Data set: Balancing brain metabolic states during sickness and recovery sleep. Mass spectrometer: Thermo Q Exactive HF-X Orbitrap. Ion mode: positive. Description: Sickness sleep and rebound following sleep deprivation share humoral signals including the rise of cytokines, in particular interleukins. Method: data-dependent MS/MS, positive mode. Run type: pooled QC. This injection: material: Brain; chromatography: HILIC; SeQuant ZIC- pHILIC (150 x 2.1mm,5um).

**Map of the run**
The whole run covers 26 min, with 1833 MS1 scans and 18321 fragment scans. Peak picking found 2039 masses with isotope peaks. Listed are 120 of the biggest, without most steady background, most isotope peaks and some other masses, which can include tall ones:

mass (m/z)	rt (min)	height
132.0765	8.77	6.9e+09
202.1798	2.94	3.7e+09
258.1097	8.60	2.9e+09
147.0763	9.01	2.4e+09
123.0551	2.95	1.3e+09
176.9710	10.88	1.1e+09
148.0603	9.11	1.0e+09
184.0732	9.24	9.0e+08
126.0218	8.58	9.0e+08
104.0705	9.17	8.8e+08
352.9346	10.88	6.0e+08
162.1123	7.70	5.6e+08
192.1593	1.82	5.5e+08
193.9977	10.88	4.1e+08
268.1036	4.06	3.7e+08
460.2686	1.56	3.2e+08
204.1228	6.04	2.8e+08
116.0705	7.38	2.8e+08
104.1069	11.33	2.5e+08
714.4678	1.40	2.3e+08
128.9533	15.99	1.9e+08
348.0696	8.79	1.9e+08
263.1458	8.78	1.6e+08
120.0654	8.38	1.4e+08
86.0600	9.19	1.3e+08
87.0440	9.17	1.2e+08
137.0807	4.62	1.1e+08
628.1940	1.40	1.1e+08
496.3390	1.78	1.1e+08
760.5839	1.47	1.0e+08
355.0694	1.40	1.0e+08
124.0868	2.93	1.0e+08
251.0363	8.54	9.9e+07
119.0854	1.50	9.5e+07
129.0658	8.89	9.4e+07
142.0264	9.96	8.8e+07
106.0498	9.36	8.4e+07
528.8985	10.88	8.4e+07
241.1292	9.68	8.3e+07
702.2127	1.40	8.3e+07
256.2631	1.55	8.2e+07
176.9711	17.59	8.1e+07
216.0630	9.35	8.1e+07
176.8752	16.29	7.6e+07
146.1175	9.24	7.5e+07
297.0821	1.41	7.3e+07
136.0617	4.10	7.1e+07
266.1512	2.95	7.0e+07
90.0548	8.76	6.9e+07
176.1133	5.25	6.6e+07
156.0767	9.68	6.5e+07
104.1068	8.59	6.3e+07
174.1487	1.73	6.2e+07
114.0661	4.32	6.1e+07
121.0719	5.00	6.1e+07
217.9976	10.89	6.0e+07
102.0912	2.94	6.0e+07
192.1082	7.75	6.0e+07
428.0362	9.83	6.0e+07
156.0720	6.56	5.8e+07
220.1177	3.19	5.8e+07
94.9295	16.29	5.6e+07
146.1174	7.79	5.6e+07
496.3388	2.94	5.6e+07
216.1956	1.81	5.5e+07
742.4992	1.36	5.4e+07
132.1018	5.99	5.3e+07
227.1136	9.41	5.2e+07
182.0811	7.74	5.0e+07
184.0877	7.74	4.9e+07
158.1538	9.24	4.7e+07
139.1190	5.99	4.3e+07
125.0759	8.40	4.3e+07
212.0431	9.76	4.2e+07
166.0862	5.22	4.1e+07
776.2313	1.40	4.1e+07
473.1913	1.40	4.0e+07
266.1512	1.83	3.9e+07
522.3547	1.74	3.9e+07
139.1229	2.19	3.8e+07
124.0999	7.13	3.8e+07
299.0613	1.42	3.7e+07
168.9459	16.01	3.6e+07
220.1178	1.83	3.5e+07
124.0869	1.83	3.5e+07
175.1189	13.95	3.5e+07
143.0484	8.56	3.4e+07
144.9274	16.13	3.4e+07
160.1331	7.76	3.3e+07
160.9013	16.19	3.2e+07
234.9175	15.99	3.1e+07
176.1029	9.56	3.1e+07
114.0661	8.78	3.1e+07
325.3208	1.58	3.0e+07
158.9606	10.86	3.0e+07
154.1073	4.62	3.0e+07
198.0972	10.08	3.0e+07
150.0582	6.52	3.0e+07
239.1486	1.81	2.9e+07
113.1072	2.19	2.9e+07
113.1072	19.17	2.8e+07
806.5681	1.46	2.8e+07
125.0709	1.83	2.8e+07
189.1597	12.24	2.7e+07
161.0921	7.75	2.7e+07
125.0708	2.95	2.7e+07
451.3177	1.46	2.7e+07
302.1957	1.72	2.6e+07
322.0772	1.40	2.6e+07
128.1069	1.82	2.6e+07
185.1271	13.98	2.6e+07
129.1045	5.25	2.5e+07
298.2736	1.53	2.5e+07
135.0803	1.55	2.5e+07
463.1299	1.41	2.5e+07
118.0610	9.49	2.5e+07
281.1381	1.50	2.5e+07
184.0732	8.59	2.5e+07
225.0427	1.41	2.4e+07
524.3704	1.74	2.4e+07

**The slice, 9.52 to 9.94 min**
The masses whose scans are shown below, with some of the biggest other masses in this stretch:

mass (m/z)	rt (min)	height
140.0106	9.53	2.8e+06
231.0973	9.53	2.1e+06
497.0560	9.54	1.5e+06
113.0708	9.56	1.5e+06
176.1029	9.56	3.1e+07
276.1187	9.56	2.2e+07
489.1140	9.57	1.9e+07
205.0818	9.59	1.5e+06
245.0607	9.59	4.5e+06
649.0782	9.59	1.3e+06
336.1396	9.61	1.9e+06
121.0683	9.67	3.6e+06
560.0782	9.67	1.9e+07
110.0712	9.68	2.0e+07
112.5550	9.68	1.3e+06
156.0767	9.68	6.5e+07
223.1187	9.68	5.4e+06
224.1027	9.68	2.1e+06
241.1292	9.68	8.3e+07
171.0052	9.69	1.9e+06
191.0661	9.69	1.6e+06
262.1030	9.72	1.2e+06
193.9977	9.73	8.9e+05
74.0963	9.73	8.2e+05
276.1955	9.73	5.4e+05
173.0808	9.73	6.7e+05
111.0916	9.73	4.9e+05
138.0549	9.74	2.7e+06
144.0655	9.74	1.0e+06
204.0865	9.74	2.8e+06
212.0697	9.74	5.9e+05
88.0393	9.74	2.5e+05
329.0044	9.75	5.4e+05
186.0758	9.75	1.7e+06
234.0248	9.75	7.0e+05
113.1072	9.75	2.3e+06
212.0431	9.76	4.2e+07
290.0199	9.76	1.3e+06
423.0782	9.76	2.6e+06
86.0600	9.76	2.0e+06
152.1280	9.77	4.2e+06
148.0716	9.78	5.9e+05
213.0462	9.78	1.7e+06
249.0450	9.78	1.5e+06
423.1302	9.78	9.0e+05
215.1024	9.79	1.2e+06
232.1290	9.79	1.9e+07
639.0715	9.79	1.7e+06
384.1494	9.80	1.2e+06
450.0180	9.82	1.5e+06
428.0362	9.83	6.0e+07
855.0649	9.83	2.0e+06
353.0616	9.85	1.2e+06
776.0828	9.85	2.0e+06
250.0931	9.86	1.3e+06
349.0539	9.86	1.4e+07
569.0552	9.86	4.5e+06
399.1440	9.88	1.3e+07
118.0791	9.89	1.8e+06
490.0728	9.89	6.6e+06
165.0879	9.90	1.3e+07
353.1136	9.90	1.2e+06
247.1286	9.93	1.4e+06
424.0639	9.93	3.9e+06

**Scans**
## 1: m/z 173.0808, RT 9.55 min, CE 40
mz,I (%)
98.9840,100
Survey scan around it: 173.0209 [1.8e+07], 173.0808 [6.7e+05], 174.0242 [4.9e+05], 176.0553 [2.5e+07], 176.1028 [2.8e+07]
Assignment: Best ion formula, uncertain: C8H13O4+. Possibly formed in the source. Much of the strong signal is not assigned to this ion. The spectrum may be mixed.

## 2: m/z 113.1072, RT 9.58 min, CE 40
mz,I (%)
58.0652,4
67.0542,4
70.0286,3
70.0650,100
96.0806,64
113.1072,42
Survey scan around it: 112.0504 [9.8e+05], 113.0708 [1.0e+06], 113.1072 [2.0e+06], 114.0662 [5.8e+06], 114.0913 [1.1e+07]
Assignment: Ion formula C6H13N2+; adduct and structure open.
Assigned peaks:
- m/z 113.1072 C6H13N2+ precursor
- m/z 96.0806 C6H10N+ loss of NH3
- m/z 70.0650 C4H8N+ loss of C2H5N

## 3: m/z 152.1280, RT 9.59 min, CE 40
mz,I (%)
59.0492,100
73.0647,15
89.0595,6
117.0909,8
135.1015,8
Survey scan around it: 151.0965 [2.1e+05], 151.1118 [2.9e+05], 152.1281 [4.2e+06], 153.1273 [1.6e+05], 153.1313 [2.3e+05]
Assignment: Likely formula C6H14O3 ([M+NH4]+, ion C6H18NO3+). Class: Organooxygen compounds.
Assigned peaks:
- m/z 135.1015 C6H15O3+ loss of NH3
- m/z 117.0909 C6H13O2+ loss of H2O + NH3
- m/z 89.0595 C4H9O2+
- m/z 73.0647 C4H9O+
- m/z 59.0492 C3H7O+

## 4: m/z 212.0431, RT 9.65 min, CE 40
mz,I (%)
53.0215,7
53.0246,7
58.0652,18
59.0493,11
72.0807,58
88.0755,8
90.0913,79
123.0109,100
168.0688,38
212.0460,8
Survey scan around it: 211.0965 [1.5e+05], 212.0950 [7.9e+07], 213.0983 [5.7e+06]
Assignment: Best ion formula, uncertain: C4H11N3O5P+. The spectrum may be mixed.

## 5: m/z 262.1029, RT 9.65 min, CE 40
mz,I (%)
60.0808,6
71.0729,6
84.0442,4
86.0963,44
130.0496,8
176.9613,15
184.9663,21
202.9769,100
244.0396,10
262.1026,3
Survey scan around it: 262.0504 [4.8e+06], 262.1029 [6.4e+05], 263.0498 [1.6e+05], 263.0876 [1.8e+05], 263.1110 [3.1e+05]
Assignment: By mass alone: 130.0496 C5H8NO3+, 86.0963 C5H12N+, 60.0808 C3H10N+. The spectrum may be mixed.

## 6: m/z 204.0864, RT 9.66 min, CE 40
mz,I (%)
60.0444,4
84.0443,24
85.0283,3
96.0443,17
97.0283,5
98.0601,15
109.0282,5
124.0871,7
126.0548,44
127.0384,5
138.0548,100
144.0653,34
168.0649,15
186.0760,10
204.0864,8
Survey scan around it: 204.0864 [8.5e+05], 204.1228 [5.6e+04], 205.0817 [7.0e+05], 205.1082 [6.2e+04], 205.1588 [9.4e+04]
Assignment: Ion formula C8H14NO5+; adduct and structure open. Class: Organooxygen compounds.
Assigned peaks:
- m/z 204.0864 C8H14NO5+ precursor
- m/z 186.0760 C8H12NO4+ loss of H2O
- m/z 168.0649 C8H10NO3+ loss of 2 H2O
- m/z 144.0653 C6H10NO3+ loss of C2H4O2
- m/z 138.0548 C7H8NO2+
- m/z 127.0384 C6H7O3+ loss of C2H7NO2
- m/z 126.0548 C6H8NO2+ loss of C2H6O3
- m/z 109.0282 C6H5O2+
- m/z 98.0601 C5H8NO+
- m/z 97.0283 C5H5O2+
- m/z 96.0443 C5H6NO+
- m/z 84.0443 C4H6NO+

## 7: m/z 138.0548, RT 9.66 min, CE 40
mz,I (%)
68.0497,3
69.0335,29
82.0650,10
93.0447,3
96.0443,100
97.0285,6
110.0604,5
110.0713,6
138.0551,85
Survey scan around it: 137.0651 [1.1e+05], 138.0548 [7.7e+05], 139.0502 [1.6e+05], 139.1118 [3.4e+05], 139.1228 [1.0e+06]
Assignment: Appears at about the same time as scan 6, whose fragments include this mass, so it may be a piece formed before the scan. Without that clue: Ion formula C7H8NO2+; adduct and structure open. Possibly formed in the source.
Assigned peaks:
- m/z 138.0551 C7H8NO2+ precursor
- m/z 110.0604 C6H8NO+ loss of CO
- m/z 97.0285 C5H5O2+ loss of C2H3N
- m/z 96.0443 C5H6NO+ loss of C2H2O
- m/z 82.0650 C5H8N+ loss of C2O2
- m/z 69.0335 C4H5O+ loss of C3H3NO

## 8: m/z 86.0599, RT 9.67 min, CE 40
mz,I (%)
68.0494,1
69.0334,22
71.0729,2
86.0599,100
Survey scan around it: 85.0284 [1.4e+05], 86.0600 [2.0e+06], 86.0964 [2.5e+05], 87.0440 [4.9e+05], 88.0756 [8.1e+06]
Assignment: Ion formula C4H8NO+; adduct and structure open. Possibly formed in the source.
Assigned peaks:
- m/z 86.0599 C4H8NO+ precursor
- m/z 69.0334 C4H5O+ loss of NH3
- m/z 68.0494 C4H6N+ loss of H2O

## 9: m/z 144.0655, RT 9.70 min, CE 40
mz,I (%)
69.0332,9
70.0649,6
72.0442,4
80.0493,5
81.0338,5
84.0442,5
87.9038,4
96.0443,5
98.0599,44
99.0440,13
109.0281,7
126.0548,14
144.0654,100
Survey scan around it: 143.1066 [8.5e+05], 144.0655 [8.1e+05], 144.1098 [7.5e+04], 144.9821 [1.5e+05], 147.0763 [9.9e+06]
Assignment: Ion formula C6H10NO3+; adduct and structure open. Possibly formed in the source.
Assigned peaks:
- m/z 144.0654 C6H10NO3+ precursor
- m/z 126.0548 C6H8NO2+ loss of H2O
- m/z 109.0281 C6H5O2+ loss of H2O + NH3
- m/z 99.0440 C5H7O2+ loss of CH3NO
- m/z 98.0599 C5H8NO+ loss of CH2O2
- m/z 96.0443 C5H6NO+ loss of CH4O2
- m/z 84.0442 C4H6NO+ loss of C2H4O2
- m/z 81.0338 C5H5O+ loss of CH5NO2
- m/z 80.0493 C5H6N+ loss of CH2O2 + H2O
- m/z 72.0442 C3H6NO+ loss of C3H4O2
- m/z 70.0649 C4H8N+ loss of C2H2O3
- m/z 69.0332 C4H5O+ loss of C2H5NO2

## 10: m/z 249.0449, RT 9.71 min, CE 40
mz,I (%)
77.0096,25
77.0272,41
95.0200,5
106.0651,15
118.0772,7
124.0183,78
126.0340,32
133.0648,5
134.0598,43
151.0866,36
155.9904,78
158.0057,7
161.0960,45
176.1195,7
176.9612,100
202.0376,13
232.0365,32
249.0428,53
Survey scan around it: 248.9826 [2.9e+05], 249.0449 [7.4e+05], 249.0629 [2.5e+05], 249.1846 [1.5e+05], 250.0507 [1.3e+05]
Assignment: By mass alone: 106.0651 C7H8N+.

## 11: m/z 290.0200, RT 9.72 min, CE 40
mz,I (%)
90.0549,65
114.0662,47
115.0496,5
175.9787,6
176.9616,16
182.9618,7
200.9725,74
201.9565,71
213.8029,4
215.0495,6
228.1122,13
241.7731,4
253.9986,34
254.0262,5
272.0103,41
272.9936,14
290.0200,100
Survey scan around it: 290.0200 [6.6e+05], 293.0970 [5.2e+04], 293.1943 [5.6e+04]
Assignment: Ranked ion formulas (unconfirmed): C5H13N3O7PS+, score 0.81; C9H10Cl2N5O2+, score 0.12. If right, neutral C5H12N3O7PS, [M+H]+. Assuming C5H13N3O7PS+: assigned product ions: 272.9936 C5H10N2O7PS+, 272.0103 C5H11N3O6PS+, 253.9986 C5H9N3O5PS+, 201.9565 C2H5NO6PS+, 200.9725 C2H6N2O5PS+, 182.9618 C2H4N2O4PS+, 176.9616 CH6O6PS+, 115.0496 C4H7N2O2+, 114.0662 C4H8N3O+, 90.0549 C3H8NO2+. Mass differences fit NH3 to 272.9936, H2O to 272.0103, 2 H2O to 253.9986.

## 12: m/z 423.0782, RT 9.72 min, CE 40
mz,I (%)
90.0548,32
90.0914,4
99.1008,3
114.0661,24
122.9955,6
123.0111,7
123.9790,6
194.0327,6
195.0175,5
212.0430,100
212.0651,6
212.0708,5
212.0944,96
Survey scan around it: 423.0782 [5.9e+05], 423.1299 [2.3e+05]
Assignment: Elutes with scan 4, and the two masses fit one molecule, C4H10N3O5P, as [M+H]+ there and [2M+H]+ here. The ion is then C8H21N6O10P2+.
Assigned peaks:
- m/z 212.0430 C4H11N3O5P+
- m/z 194.0327 C4H9N3O4P+
- m/z 123.9790 CH3NO4P+
- m/z 114.0661 C4H8N3O+
- m/z 90.0914 C4H12NO+
- m/z 90.0548 C3H8NO2+

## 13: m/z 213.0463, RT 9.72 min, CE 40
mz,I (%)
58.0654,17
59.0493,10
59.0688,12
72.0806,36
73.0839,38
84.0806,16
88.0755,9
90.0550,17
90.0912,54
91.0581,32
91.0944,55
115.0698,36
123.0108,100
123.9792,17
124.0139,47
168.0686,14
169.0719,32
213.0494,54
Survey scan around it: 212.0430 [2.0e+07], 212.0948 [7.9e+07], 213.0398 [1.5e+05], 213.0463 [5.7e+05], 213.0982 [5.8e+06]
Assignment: Best ion formula, uncertain: C4H11N3O5P+. The selected precursor is its M+1 isotope peak. The spectrum may be mixed.

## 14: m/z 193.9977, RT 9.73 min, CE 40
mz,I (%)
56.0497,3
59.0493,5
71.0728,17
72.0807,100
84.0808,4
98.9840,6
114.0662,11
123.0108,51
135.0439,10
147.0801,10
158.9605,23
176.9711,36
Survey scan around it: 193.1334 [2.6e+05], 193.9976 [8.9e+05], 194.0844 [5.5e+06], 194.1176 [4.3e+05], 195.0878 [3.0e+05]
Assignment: Likely formula CH6O6P2 ([M+NH4]+, ion CH10NO6P2+). The spectrum may be mixed.

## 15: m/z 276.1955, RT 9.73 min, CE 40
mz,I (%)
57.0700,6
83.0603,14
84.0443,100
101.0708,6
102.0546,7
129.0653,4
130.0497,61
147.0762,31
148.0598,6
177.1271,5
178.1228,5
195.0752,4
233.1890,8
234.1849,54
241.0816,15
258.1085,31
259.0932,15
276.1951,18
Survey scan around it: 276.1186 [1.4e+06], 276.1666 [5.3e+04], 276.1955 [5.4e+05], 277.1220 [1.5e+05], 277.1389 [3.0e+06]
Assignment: Ion formula C17H26NO2+; adduct and structure open. A better scan would help confirm this. The spectrum may be mixed.

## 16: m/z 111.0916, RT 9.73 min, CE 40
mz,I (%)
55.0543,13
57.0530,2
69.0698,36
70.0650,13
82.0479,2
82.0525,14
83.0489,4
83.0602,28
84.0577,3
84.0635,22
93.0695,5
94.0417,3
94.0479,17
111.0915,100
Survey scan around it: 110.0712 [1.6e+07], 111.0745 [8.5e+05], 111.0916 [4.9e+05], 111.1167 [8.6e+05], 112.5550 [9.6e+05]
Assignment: Ion formula C6H11N2+; adduct and structure open.
Assigned peaks:
- m/z 111.0915 C6H11N2+ precursor
- m/z 83.0602 C4H7N2+ loss of C2H4
- m/z 70.0650 C4H8N+ loss of C2H3N
- m/z 69.0698 C5H9+ loss of CH2N2
- m/z 55.0543 C4H7+ loss of C2H4N2

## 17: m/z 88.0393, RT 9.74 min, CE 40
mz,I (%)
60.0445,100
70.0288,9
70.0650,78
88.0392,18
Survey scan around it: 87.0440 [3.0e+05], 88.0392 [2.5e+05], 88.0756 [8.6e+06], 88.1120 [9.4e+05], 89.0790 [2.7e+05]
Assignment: Ion formula C3H6NO2+; adduct and structure open. Possibly formed in the source.
Assigned peaks:
- m/z 88.0392 C3H6NO2+ precursor
- m/z 70.0288 C3H4NO+ loss of H2O
- m/z 60.0445 C2H6NO+ loss of CO

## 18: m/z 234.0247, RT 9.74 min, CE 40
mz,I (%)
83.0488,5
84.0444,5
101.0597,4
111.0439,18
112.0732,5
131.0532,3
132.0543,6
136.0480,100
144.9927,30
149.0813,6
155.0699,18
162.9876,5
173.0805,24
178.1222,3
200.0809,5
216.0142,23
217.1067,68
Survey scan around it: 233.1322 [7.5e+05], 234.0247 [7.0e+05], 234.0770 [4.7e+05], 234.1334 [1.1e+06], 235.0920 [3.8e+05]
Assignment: Appears at about the same time as scan 4, and the two masses fit one molecule, C4H10N3O5P, as [M+H]+ there and [M+Na]+ here. Tentatively Phosphocreatine, CN(CC(=O)O)C(=N)NP(=O)(O)O (C4H10N3O5P, [M+Na]+). The spectrum may be mixed.
Assigned peaks:
- m/z 216.0142 C4H8N3NaO4P+ loss of H2O
- m/z 144.9927 C4H4NO3P+•
- m/z 136.0480 C4H7N3NaO+ loss of H3PO4
- m/z 84.0444 C4H6NO+
Ranked candidates for C4H10N3O5P [M+Na]+:
- Phosphocreatine, CN(CC(=O)O)C(=N)NP(=O)(O)O 0.53
- none of these 0.47

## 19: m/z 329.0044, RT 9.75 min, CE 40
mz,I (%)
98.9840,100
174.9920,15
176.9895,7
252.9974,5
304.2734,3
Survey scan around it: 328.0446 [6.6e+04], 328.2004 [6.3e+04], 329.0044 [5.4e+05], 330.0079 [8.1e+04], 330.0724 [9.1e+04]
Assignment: Ranked ion formulas (unconfirmed): C6H11N4O8P2+, score 0.28.

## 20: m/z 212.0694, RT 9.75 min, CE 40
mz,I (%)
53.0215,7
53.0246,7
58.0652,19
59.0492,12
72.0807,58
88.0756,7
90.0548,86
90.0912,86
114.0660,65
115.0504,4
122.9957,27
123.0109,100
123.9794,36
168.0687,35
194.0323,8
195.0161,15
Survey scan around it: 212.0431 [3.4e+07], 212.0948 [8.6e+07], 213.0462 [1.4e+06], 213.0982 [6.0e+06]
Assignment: Ranked ion formulas (unconfirmed): C5H14N3O4S+, score 0.08. By mass alone: 90.0912 C4H12NO+, 90.0548 C3H8NO2+, 88.0756 C4H10NO+, 72.0807 C4H10N+, 59.0492 C3H7O+, 58.0652 C3H8N+. The spectrum may be mixed.

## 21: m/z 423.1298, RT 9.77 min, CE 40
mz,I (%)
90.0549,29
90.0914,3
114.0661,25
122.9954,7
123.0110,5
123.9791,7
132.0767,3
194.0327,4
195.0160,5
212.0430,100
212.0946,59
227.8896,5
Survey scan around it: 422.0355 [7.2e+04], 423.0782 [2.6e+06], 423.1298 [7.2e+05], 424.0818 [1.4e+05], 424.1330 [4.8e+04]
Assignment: By mass alone: 114.0661 C4H8N3O+, 90.0549 C3H8NO2+. The spectrum may be mixed.

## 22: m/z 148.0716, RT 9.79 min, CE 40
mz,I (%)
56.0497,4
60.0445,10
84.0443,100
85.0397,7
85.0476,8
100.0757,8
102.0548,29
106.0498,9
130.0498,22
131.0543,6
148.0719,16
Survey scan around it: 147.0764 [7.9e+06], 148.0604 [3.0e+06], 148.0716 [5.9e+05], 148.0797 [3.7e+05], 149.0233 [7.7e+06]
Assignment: Likely formula C4H9N3O3 ([M+H]+, ion C4H10N3O3+). The spectrum may be mixed.

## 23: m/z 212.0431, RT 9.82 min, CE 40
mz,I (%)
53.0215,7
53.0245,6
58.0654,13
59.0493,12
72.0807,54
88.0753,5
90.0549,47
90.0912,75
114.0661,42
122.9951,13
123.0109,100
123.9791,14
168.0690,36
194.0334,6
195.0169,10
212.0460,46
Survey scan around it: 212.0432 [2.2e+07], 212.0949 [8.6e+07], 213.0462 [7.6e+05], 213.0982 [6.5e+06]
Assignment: Elutes with scan 18, and the two masses fit one molecule, C4H10N3O5P, as [M+Na]+ there and [M+H]+ here. The ion is then C4H11N3O5P+.

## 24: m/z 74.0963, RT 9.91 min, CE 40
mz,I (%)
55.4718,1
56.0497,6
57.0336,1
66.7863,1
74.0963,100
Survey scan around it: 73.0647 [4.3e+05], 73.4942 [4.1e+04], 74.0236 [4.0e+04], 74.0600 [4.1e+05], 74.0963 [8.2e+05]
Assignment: Ion formula C4H12N+; adduct and structure open.

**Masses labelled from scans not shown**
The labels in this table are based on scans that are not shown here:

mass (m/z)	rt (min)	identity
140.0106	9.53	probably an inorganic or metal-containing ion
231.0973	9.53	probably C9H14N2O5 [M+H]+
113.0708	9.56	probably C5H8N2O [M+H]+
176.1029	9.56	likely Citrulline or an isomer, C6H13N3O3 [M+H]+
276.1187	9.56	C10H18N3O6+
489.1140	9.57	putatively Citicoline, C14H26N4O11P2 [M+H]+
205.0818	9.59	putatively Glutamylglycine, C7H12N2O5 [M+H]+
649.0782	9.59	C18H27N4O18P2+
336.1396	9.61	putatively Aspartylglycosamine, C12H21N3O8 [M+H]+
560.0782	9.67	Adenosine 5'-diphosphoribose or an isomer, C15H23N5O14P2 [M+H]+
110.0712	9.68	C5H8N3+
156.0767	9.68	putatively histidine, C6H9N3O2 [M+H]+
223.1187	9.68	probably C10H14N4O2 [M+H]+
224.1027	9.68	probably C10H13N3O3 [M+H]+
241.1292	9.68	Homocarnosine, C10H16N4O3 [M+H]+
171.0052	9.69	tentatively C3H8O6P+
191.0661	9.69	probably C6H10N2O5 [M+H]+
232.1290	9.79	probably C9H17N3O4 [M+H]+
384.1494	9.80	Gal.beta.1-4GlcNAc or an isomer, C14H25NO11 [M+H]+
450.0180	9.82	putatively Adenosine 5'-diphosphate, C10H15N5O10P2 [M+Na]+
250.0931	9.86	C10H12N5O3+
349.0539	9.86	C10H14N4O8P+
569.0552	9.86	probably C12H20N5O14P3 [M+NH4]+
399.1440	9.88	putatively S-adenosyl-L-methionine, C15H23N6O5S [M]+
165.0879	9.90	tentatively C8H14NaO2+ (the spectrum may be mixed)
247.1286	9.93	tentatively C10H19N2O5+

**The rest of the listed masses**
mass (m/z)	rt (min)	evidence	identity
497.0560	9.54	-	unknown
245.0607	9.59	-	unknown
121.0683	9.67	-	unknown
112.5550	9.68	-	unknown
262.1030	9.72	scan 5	unknown
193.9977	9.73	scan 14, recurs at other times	probably CH6O6P2 [M+NH4]+ (the spectrum may be mixed) (perhaps background, or a peak's tail)
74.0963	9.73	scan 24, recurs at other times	probably C4H12N+ (perhaps background, or a peak's tail)
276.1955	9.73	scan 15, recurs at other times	probably C17H26NO2+ (the spectrum may be mixed) (perhaps background, or a peak's tail)
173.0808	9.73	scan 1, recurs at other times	tentatively C8H13O4+ (the spectrum may be mixed) (perhaps background, or a peak's tail)
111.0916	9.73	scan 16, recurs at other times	C6H11N2+ (perhaps background, or a peak's tail)
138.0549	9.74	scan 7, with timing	C7H8NO2+, probably an in-source fragment of the molecule that gives 204.0865 (C8H14NO5+)
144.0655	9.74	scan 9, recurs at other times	C6H10NO3+ (perhaps background, or a peak's tail)
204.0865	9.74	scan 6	C8H14NO5+
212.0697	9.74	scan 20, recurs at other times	unknown (perhaps background, or a peak's tail)
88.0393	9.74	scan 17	C3H6NO2+
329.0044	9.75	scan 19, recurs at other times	unknown (perhaps background, or a peak's tail)
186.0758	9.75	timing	probably an in-source fragment of the molecule that gives 204.0865 (C8H14NO5+)
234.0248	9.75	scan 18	tentatively Phosphocreatine, C4H10N3O5P [M+Na]+ (the spectrum may be mixed)
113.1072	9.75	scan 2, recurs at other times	C6H13N2+ (perhaps background, or a peak's tail)
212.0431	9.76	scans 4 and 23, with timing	probably [M+H]+ of the molecule that gives 234.0248 (tentatively Phosphocreatine)
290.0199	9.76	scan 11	unknown
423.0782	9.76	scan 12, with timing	probably [2M+H]+ of the molecule that gives 234.0248 (tentatively Phosphocreatine)
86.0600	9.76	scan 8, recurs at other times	C4H8NO+ (perhaps background, or a peak's tail)
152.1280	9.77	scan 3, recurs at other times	probably C6H14O3 [M+NH4]+ (perhaps background, or a peak's tail)
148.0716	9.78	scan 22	probably C4H9N3O3 [M+H]+ (the spectrum may be mixed)
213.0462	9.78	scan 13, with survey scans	probably an isotope peak of 212.0431
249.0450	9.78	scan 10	unknown
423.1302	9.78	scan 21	unknown
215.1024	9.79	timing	probably [M+H-NH3]+ of the molecule that gives 232.1290 (C9H17N3O4)
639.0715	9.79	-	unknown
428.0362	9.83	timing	probably [M+H]+ of the molecule that gives 450.0180 (putatively Adenosine 5'-diphosphate)
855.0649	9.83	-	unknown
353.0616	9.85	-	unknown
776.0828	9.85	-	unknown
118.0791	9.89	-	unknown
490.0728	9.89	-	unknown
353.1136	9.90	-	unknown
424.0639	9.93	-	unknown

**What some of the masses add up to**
- At 9.75 min, 3 masses probably come from one molecule, tentatively Phosphocreatine (C4H10N3O5P): 234.0248 [M+Na]+, 212.0431 [M+H]+ and 423.0782 [2M+H]+.
- At 9.79 min, 2 masses probably come from one molecule, C9H17N3O4: 232.1290 [M+H]+ and 215.1024 [M+H-NH3]+.
- At 9.82 min, 2 masses probably come from one molecule, putatively Adenosine 5'-diphosphate (C10H15N5O10P2): 450.0180 [M+Na]+ and 428.0362 [M+H]+.